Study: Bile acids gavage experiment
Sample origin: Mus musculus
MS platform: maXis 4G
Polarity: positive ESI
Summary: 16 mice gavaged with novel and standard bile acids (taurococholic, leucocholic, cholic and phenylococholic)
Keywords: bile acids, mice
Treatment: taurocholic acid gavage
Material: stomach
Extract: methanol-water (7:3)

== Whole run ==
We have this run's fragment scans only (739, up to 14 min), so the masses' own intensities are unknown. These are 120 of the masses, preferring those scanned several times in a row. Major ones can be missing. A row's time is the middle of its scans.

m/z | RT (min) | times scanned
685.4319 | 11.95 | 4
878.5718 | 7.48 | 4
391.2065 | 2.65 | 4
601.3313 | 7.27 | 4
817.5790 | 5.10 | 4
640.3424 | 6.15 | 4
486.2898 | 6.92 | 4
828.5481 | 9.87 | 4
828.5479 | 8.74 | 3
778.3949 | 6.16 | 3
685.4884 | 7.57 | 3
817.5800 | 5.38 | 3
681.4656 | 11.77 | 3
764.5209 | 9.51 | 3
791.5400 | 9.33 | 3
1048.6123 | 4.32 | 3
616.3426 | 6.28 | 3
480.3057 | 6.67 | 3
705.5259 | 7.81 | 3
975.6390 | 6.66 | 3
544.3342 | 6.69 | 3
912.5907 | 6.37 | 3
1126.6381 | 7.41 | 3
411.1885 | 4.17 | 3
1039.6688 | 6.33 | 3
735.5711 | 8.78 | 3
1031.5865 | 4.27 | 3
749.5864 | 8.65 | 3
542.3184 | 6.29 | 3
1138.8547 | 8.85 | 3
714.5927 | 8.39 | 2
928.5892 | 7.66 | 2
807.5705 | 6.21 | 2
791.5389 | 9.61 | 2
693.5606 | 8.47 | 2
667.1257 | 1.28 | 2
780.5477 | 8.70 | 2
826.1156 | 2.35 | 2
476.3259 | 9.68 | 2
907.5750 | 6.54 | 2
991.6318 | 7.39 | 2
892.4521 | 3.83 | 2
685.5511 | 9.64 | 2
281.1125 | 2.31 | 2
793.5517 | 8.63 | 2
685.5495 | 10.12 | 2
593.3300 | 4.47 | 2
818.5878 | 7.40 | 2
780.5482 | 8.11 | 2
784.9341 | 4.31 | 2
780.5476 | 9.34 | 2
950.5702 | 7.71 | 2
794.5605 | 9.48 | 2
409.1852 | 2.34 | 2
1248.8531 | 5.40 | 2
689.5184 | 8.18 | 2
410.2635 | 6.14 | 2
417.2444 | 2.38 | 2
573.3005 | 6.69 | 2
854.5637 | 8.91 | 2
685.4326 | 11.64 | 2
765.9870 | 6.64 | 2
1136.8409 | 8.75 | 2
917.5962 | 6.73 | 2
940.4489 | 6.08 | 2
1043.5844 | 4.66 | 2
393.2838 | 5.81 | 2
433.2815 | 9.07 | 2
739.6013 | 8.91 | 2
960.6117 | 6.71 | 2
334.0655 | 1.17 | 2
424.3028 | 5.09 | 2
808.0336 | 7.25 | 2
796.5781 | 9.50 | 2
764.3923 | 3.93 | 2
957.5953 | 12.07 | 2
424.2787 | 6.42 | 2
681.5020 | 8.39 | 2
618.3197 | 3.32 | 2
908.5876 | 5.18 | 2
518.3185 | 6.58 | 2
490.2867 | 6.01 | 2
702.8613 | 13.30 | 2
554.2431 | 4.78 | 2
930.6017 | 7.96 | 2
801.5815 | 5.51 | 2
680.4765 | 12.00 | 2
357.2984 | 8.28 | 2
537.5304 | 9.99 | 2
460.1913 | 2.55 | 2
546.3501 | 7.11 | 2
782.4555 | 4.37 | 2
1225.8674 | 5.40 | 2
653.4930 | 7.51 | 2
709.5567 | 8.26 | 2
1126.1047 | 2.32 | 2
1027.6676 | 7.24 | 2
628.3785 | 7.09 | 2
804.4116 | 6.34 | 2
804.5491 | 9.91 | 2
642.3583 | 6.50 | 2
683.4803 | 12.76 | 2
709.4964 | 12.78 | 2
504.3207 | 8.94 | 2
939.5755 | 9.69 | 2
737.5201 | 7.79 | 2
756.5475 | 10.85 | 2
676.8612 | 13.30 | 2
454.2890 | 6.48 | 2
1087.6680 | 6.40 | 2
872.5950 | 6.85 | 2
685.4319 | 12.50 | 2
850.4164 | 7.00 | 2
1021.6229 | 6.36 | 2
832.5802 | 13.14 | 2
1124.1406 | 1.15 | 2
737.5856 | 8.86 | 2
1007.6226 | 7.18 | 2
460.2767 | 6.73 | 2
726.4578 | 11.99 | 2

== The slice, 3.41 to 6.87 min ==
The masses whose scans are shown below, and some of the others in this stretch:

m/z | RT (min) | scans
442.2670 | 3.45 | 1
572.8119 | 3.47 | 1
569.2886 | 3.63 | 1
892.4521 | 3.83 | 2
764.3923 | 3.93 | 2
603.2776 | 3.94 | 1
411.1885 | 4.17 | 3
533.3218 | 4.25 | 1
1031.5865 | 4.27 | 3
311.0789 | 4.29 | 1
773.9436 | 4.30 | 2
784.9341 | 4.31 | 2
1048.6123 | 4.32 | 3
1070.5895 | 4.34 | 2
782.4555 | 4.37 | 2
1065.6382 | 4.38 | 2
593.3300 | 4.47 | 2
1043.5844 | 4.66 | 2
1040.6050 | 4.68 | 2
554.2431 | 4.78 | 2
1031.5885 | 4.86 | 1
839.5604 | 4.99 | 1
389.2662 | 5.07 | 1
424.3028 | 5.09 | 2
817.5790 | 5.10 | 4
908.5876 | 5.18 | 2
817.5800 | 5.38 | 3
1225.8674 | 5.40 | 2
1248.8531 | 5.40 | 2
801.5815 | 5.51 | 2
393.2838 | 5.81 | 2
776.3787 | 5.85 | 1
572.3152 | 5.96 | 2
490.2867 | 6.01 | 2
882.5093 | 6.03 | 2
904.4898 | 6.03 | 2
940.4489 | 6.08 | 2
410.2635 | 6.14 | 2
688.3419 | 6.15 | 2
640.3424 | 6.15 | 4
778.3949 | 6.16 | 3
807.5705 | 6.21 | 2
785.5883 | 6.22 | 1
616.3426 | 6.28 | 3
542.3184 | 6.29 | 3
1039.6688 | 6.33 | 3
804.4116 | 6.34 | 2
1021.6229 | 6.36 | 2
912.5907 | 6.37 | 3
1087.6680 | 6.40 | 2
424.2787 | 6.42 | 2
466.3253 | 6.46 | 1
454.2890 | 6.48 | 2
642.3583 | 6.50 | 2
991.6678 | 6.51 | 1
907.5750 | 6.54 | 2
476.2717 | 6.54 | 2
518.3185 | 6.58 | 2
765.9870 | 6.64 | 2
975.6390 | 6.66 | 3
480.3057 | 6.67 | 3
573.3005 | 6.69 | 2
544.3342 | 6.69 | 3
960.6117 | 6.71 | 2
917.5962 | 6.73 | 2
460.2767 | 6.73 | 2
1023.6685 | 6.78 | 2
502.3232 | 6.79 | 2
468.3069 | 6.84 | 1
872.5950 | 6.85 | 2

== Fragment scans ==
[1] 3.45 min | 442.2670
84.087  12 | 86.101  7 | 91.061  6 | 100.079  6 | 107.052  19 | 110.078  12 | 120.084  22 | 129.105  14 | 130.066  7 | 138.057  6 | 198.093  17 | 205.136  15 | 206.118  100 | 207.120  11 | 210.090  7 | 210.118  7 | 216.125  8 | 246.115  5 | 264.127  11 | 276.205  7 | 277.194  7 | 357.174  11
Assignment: Ion formula probably C25H36N3O4+.

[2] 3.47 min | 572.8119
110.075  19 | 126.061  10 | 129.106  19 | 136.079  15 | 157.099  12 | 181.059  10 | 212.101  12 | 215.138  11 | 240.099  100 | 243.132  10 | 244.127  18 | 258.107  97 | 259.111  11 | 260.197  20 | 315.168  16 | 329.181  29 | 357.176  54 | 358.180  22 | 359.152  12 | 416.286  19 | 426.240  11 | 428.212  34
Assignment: Unassigned.

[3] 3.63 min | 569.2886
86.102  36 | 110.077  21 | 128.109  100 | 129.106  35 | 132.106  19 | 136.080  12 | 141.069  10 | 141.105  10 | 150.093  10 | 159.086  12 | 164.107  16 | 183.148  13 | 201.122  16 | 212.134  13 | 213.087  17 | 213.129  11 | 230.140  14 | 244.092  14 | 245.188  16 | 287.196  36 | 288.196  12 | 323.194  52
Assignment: Losses from the precursor: C12H20O10 to 245.188.

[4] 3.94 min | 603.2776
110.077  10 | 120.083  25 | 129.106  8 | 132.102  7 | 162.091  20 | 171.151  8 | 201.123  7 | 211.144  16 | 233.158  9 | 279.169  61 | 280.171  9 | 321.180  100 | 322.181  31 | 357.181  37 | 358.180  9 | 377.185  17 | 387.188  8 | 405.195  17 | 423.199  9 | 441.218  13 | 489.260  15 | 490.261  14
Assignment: By mass alone: 132.102 C6H14NO2+.

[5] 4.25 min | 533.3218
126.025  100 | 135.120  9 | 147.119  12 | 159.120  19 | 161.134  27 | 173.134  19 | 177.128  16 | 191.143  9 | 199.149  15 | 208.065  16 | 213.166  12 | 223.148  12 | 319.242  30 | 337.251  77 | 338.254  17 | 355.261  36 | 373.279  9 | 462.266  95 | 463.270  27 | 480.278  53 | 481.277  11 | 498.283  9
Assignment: Level 3: C26H45NO7S | [M+NH4]+ | Taurocholic acid or isomer | CC(CCC(=O)NCCS(=O)(=O)O)C1CCC2C3C(O)CC4CC(O)CCC4(C)C3CC(O)C12C.
Peaks:
  126.025: C5H6N2S+•
  147.119: C8H19S+
  159.120: C9H19S+
  208.065: C7H14NO4S+
  337.251: C16H37N2O3S+ loss of C10H12O4
  462.266: C26H40NO4S+
  480.278: C26H42NO5S+ loss of 2 H2O + NH3

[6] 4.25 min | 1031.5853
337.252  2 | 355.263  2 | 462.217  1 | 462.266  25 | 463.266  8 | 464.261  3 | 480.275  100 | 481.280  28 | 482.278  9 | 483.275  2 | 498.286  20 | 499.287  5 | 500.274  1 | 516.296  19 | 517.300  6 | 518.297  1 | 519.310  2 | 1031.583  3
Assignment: Comes out with scan 5, and the two masses fit one molecule, C26H45NO7S, as [M+NH4]+ there and [2M+H]+ here. So this ion is probably C52H91N2O14S2+.

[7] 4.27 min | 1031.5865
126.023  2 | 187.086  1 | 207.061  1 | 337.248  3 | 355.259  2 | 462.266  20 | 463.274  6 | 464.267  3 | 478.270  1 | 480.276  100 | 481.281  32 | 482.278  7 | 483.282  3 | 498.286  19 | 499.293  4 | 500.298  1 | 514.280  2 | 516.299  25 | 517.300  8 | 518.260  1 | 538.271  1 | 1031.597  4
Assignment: Comes out with scan 5, and together they fit one molecule, C26H45NO7S, as [M+NH4]+ there and [2M+H]+ here. So this ion is probably C52H91N2O14S2+.

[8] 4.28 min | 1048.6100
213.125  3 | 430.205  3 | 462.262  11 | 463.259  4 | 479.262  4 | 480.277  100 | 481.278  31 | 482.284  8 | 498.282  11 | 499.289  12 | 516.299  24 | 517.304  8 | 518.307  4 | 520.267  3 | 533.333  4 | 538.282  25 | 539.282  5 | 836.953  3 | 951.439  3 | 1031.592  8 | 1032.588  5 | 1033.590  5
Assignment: The ion is C52H94N3O14S2+. This ion alone may not settle the call.
Peaks:
  463.259: C28H35N2O4+
  1031.592: C52H91N2O14S2+ loss of NH3
  1032.588: C51H90N3O14S2+ loss of CH4

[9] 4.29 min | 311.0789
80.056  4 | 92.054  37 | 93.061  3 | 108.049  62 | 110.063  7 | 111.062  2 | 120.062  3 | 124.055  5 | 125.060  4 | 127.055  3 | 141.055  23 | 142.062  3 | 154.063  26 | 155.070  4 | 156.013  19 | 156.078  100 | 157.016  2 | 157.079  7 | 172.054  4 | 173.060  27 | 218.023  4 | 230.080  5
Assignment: C12H14N4O4S, seen as [M+H]+. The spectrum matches Sulfadimethoxine, n1c(NS(=O)(=O)c2ccc(N)cc2)cc(OC)nc1OC (MSI level 2). Alternative with the same formula: Sulfadoxine (COc1ncnc(NS(=O)(=O)c2ccc(N)cc2)c1OC).
Peaks:
  108.049: C3H10NOS+
  125.060: C7H9O2+ loss of C5H6N4O2S
  127.055: C10H7+ loss of C2H8N4O4S
  141.055: C7H9O3+ loss of C5H6N4OS
  154.063: C8H10O3+•
  155.070: C8H11O3+ loss of C4H4N4OS
  218.023: C6H8N3O4S+ loss of C6H7N

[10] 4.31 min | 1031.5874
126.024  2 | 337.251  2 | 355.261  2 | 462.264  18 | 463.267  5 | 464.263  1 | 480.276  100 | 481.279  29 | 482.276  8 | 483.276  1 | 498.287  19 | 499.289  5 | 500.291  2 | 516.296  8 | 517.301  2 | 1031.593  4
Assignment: Elutes with scan 5, and together they fit one molecule, C26H45NO7S, as [M+NH4]+ there and [2M+H]+ here. The ion is then C52H91N2O14S2+.
Peaks:
  462.264: C29H36NO4+
  1031.593: C52H91N2O14S2+ precursor

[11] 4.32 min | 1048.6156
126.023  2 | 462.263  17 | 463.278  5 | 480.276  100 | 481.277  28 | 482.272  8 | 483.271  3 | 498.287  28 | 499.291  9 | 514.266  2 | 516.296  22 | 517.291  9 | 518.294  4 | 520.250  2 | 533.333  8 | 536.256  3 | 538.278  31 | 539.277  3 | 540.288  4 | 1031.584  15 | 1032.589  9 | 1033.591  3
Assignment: The ion is C52H94N3O14S2+. This ion alone may not settle the call.
Peaks:
  463.278: C29H39N2OS+
  1032.589: C51H90N3O14S2+ loss of CH4

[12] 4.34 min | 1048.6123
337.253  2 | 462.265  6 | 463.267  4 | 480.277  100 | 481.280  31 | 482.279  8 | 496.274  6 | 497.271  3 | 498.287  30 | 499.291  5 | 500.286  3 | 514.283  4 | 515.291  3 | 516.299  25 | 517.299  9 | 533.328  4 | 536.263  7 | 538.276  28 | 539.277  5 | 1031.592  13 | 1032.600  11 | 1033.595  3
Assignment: The ion is C52H94N3O14S2+. This ion alone may not settle the call.
Peaks:
  1031.592: C52H91N2O14S2+ loss of NH3
  1032.600: C52H92N2O14S2+•

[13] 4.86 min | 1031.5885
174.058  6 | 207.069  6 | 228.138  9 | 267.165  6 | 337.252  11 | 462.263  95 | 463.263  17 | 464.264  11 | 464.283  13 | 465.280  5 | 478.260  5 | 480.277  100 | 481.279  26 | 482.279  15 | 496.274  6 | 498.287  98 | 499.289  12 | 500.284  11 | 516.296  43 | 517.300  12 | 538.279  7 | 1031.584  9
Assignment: The ion is C52H91N2O14S2+.
Peaks:
  174.058: C7H12NO2S+
  207.069: C8H15O4S+
  228.138: C15H18NO+
  462.263: C29H36NO4+
  464.283: C26H42NO4S+
  1031.584: C52H91N2O14S2+ precursor

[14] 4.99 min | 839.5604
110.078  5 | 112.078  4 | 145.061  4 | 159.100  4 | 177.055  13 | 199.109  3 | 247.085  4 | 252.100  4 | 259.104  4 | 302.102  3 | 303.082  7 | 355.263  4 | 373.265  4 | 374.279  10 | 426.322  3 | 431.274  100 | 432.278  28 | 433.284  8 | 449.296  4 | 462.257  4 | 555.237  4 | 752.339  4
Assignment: The ion is C48H80NaO10+. Class: Steroids and steroid derivatives.
Peaks:
  177.055: C10H9O3+
  355.263: C24H35O2+
  431.274: C33H35+

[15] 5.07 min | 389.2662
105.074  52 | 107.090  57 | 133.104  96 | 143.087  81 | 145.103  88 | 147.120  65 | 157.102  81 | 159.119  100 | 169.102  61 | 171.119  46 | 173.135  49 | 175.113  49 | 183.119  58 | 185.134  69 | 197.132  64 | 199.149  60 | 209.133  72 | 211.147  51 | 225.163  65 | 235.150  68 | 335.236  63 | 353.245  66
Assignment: The ion is C24H37O4+. A better scan would help confirm this.

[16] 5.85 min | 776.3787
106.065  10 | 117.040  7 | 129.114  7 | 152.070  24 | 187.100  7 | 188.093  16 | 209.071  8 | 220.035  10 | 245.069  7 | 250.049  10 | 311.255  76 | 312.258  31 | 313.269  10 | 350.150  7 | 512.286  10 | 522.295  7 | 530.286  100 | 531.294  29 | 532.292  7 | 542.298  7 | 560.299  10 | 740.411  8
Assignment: By mass alone: 106.065 C7H8N+.

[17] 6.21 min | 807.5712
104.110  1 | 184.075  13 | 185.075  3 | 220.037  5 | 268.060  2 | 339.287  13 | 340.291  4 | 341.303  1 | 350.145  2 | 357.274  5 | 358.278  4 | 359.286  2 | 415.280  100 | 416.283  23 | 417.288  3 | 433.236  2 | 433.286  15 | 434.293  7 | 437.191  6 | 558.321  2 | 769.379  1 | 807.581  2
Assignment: The ion is C48H80NaO8+.
Peaks:
  339.287: C19H40NaO3+
  415.280: C24H40NaO4+
  807.581: C48H80NaO8+ precursor

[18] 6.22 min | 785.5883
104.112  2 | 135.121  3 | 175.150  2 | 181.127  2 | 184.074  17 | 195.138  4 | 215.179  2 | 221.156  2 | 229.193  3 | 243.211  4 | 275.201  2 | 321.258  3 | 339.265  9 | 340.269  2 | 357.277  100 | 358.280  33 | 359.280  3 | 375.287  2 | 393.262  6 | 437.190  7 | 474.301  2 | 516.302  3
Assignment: The ion is C48H81O8+.
Peaks:
  357.277: C24H37O2+
  393.262: C23H37O5+

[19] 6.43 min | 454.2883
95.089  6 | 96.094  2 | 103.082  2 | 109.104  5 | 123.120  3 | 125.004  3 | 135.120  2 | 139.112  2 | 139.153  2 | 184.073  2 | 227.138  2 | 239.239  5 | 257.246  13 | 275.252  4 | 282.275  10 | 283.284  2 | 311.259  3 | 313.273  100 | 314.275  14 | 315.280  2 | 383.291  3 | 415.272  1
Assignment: Fragments are those of a lysophosphatidylethanolamine. Mass fits LPE 16:0, C21H44NO7P, as [M+H]+.
Peaks:
  313.273: C19H37O3+ loss of C2H8NO4P

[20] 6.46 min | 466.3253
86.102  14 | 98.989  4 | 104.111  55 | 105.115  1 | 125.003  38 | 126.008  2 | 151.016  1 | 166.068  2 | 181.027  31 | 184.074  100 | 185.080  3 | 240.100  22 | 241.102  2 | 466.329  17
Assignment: Ion C23H49NO6P+, likely [M+H]+ of C23H48NO6P; structure open.
Peaks:
  184.074: C5H15NO4P+
  240.100: C8H19NO5P+
  466.329: C23H49NO6P+ precursor

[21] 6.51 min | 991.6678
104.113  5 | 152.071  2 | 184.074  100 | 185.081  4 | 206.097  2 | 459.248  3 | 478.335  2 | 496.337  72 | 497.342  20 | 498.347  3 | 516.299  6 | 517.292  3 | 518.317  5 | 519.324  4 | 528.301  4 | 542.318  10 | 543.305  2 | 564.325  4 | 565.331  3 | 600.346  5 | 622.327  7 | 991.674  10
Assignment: The ion is C48H101N2O14P2+. Class: Glycerophospholipids.
Peaks:
  184.074: C5H15NO4P+
  516.299: C26H48NO5P2+
  991.674: C48H101N2O14P2+ precursor

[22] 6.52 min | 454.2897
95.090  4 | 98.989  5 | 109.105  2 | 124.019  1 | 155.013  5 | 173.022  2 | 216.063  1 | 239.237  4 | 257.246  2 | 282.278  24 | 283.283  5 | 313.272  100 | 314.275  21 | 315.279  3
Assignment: Fragments are those of a lysophosphatidylethanolamine. Mass fits LPE 16:0, C21H44NO7P, as [M+H]+.
Peaks:
  282.278: C18H36NO+ loss of C3H9O6P

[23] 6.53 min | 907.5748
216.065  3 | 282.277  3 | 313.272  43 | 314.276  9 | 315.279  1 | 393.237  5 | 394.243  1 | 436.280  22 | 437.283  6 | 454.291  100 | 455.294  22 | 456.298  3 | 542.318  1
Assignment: The ion is C42H89N2O14P2+.
Peaks:
  436.280: C25H40O6+•

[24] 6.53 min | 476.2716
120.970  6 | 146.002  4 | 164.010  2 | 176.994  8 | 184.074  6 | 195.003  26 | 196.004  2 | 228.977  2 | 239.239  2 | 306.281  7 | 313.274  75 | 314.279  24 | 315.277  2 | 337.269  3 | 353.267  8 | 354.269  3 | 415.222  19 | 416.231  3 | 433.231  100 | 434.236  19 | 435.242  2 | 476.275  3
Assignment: Elutes with scan 19, and together they fit one molecule, C21H44NO7P, as [M+H]+ there and [M+Na]+ here. Level 3: C21H44NO7P | [M+Na]+ | LPE 16:0 or isomer.
Peaks:
  195.003: C3H9NaO6P+
  313.274: C19H37O3+ loss of C2H7NNaO4P
  353.267: C19H38NaO4+ loss of C2H6NO3P
  415.222: C19H37NaO6P+ loss of C2H7NO
  433.231: C19H39NaO7P+ loss of C2H5N
  476.275: C21H44NNaO7P+ precursor

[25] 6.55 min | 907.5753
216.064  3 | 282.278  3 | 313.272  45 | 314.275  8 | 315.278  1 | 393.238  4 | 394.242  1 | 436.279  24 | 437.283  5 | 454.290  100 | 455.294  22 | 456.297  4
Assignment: The ion is C42H89N2O14P2+.
Peaks:
  393.238: C21H33N2O5+

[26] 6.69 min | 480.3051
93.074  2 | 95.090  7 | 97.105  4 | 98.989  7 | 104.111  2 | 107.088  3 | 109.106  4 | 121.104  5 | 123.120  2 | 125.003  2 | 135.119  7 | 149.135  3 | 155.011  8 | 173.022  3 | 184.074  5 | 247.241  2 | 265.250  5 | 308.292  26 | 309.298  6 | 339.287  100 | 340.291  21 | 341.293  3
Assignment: lysophosphatidylethanolamine; LPE 18:1; C23H46NO7P; [M+H]+.
Peaks:
  155.011: C3H8O5P+

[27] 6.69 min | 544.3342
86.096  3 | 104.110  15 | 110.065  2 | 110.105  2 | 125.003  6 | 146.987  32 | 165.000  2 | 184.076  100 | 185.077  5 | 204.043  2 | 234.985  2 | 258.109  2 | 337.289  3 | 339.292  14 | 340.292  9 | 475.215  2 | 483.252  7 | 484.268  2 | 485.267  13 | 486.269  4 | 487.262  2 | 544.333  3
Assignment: The ion is C26H52NNaO7P+.
Peaks:
  184.076: C12H10NO+
  339.292: C24H37N+•
  544.333: C26H52NNaO7P+ precursor

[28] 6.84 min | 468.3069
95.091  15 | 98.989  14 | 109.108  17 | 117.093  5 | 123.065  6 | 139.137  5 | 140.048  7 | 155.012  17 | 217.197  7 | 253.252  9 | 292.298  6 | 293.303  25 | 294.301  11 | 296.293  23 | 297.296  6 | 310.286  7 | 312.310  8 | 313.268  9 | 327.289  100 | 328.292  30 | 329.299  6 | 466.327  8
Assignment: Fragments are those of a lysophosphatidylethanolamine. Mass fits LPE 17:0, C22H46NO7P, as [M+H]+.
Peaks:
  123.065: C4H11O4+
  253.252: C17H33O+
  327.289: C20H39O3+ loss of C2H8NO4P

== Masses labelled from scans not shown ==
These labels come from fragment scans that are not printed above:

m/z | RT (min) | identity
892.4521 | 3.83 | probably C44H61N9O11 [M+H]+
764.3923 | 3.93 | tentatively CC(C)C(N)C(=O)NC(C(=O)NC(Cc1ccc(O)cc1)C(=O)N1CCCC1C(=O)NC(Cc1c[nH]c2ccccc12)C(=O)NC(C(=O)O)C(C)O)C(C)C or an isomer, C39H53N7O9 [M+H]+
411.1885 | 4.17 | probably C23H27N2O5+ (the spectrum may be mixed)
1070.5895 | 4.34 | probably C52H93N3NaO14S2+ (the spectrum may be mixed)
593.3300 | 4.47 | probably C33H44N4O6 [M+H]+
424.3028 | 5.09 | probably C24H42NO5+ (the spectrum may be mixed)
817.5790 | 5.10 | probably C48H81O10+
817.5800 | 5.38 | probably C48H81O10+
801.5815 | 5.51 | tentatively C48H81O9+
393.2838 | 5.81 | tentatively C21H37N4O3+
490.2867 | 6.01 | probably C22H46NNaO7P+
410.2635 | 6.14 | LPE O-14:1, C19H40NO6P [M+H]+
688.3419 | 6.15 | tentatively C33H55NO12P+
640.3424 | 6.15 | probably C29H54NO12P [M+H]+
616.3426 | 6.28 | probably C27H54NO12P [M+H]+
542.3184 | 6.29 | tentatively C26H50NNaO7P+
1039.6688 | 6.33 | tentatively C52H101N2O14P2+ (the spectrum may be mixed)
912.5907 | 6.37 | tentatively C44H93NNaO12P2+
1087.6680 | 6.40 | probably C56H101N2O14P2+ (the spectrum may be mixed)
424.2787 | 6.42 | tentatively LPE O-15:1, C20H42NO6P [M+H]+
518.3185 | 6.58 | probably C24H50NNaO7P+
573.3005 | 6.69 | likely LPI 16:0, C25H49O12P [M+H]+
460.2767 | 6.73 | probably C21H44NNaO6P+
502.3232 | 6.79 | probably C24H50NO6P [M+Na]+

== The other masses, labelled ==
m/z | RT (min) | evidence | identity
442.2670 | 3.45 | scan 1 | tentatively C25H36N3O4+
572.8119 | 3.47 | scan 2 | not assigned
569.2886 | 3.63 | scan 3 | not assigned
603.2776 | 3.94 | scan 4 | not assigned
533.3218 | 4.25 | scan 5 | tentatively Taurocholic acid or an isomer, C26H45NO7S [M+NH4]+
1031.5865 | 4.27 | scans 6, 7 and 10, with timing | probably [2M+H]+ of the molecule that gives 533.3218 (tentatively Taurocholic acid or an isomer)
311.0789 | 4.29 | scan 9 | putatively Sulfadimethoxine or an isomer, C12H14N4O4S [M+H]+, often an added standard
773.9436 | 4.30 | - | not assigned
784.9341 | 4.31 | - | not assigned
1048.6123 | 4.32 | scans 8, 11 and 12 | probably C52H94N3O14S2+
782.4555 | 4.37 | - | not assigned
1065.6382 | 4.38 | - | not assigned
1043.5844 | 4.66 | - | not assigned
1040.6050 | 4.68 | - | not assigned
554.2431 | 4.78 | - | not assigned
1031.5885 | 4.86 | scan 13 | C52H91N2O14S2+
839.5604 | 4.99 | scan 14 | C48H80NaO10+
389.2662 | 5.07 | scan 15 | probably C24H37O4+
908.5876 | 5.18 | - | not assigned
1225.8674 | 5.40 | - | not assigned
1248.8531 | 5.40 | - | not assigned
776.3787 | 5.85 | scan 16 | not assigned
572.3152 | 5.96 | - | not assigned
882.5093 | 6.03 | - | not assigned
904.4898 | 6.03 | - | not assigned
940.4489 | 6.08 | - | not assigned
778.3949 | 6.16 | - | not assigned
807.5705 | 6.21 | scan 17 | C48H80NaO8+
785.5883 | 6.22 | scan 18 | C48H81O8+
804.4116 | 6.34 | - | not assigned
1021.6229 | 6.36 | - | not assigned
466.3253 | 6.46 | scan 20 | probably C23H48NO6P [M+H]+
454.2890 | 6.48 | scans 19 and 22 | LPE 16:0, C21H44NO7P [M+H]+
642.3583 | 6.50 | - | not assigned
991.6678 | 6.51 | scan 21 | C48H101N2O14P2+
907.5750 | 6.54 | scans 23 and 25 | C42H89N2O14P2+
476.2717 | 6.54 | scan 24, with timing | probably [M+Na]+ of the molecule that gives 454.2890 (LPE 16:0)
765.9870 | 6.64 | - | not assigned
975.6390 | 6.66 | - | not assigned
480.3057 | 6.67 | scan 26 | LPE 18:1, C23H46NO7P [M+H]+
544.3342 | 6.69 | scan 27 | C26H52NNaO7P+
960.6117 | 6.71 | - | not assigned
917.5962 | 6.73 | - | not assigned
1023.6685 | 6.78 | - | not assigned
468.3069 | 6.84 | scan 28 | LPE 17:0, C22H46NO7P [M+H]+
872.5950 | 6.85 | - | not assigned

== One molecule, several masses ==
- At 4.25 min, 2 masses probably come from one molecule, tentatively Taurocholic acid or an isomer (C26H45NO7S): 533.3218 [M+NH4]+ and 1031.5865 [2M+H]+.
- At 6.48 min, 2 masses probably come from one molecule, LPE 16:0 (C21H44NO7P): 454.2890 [M+H]+ and 476.2717 [M+Na]+.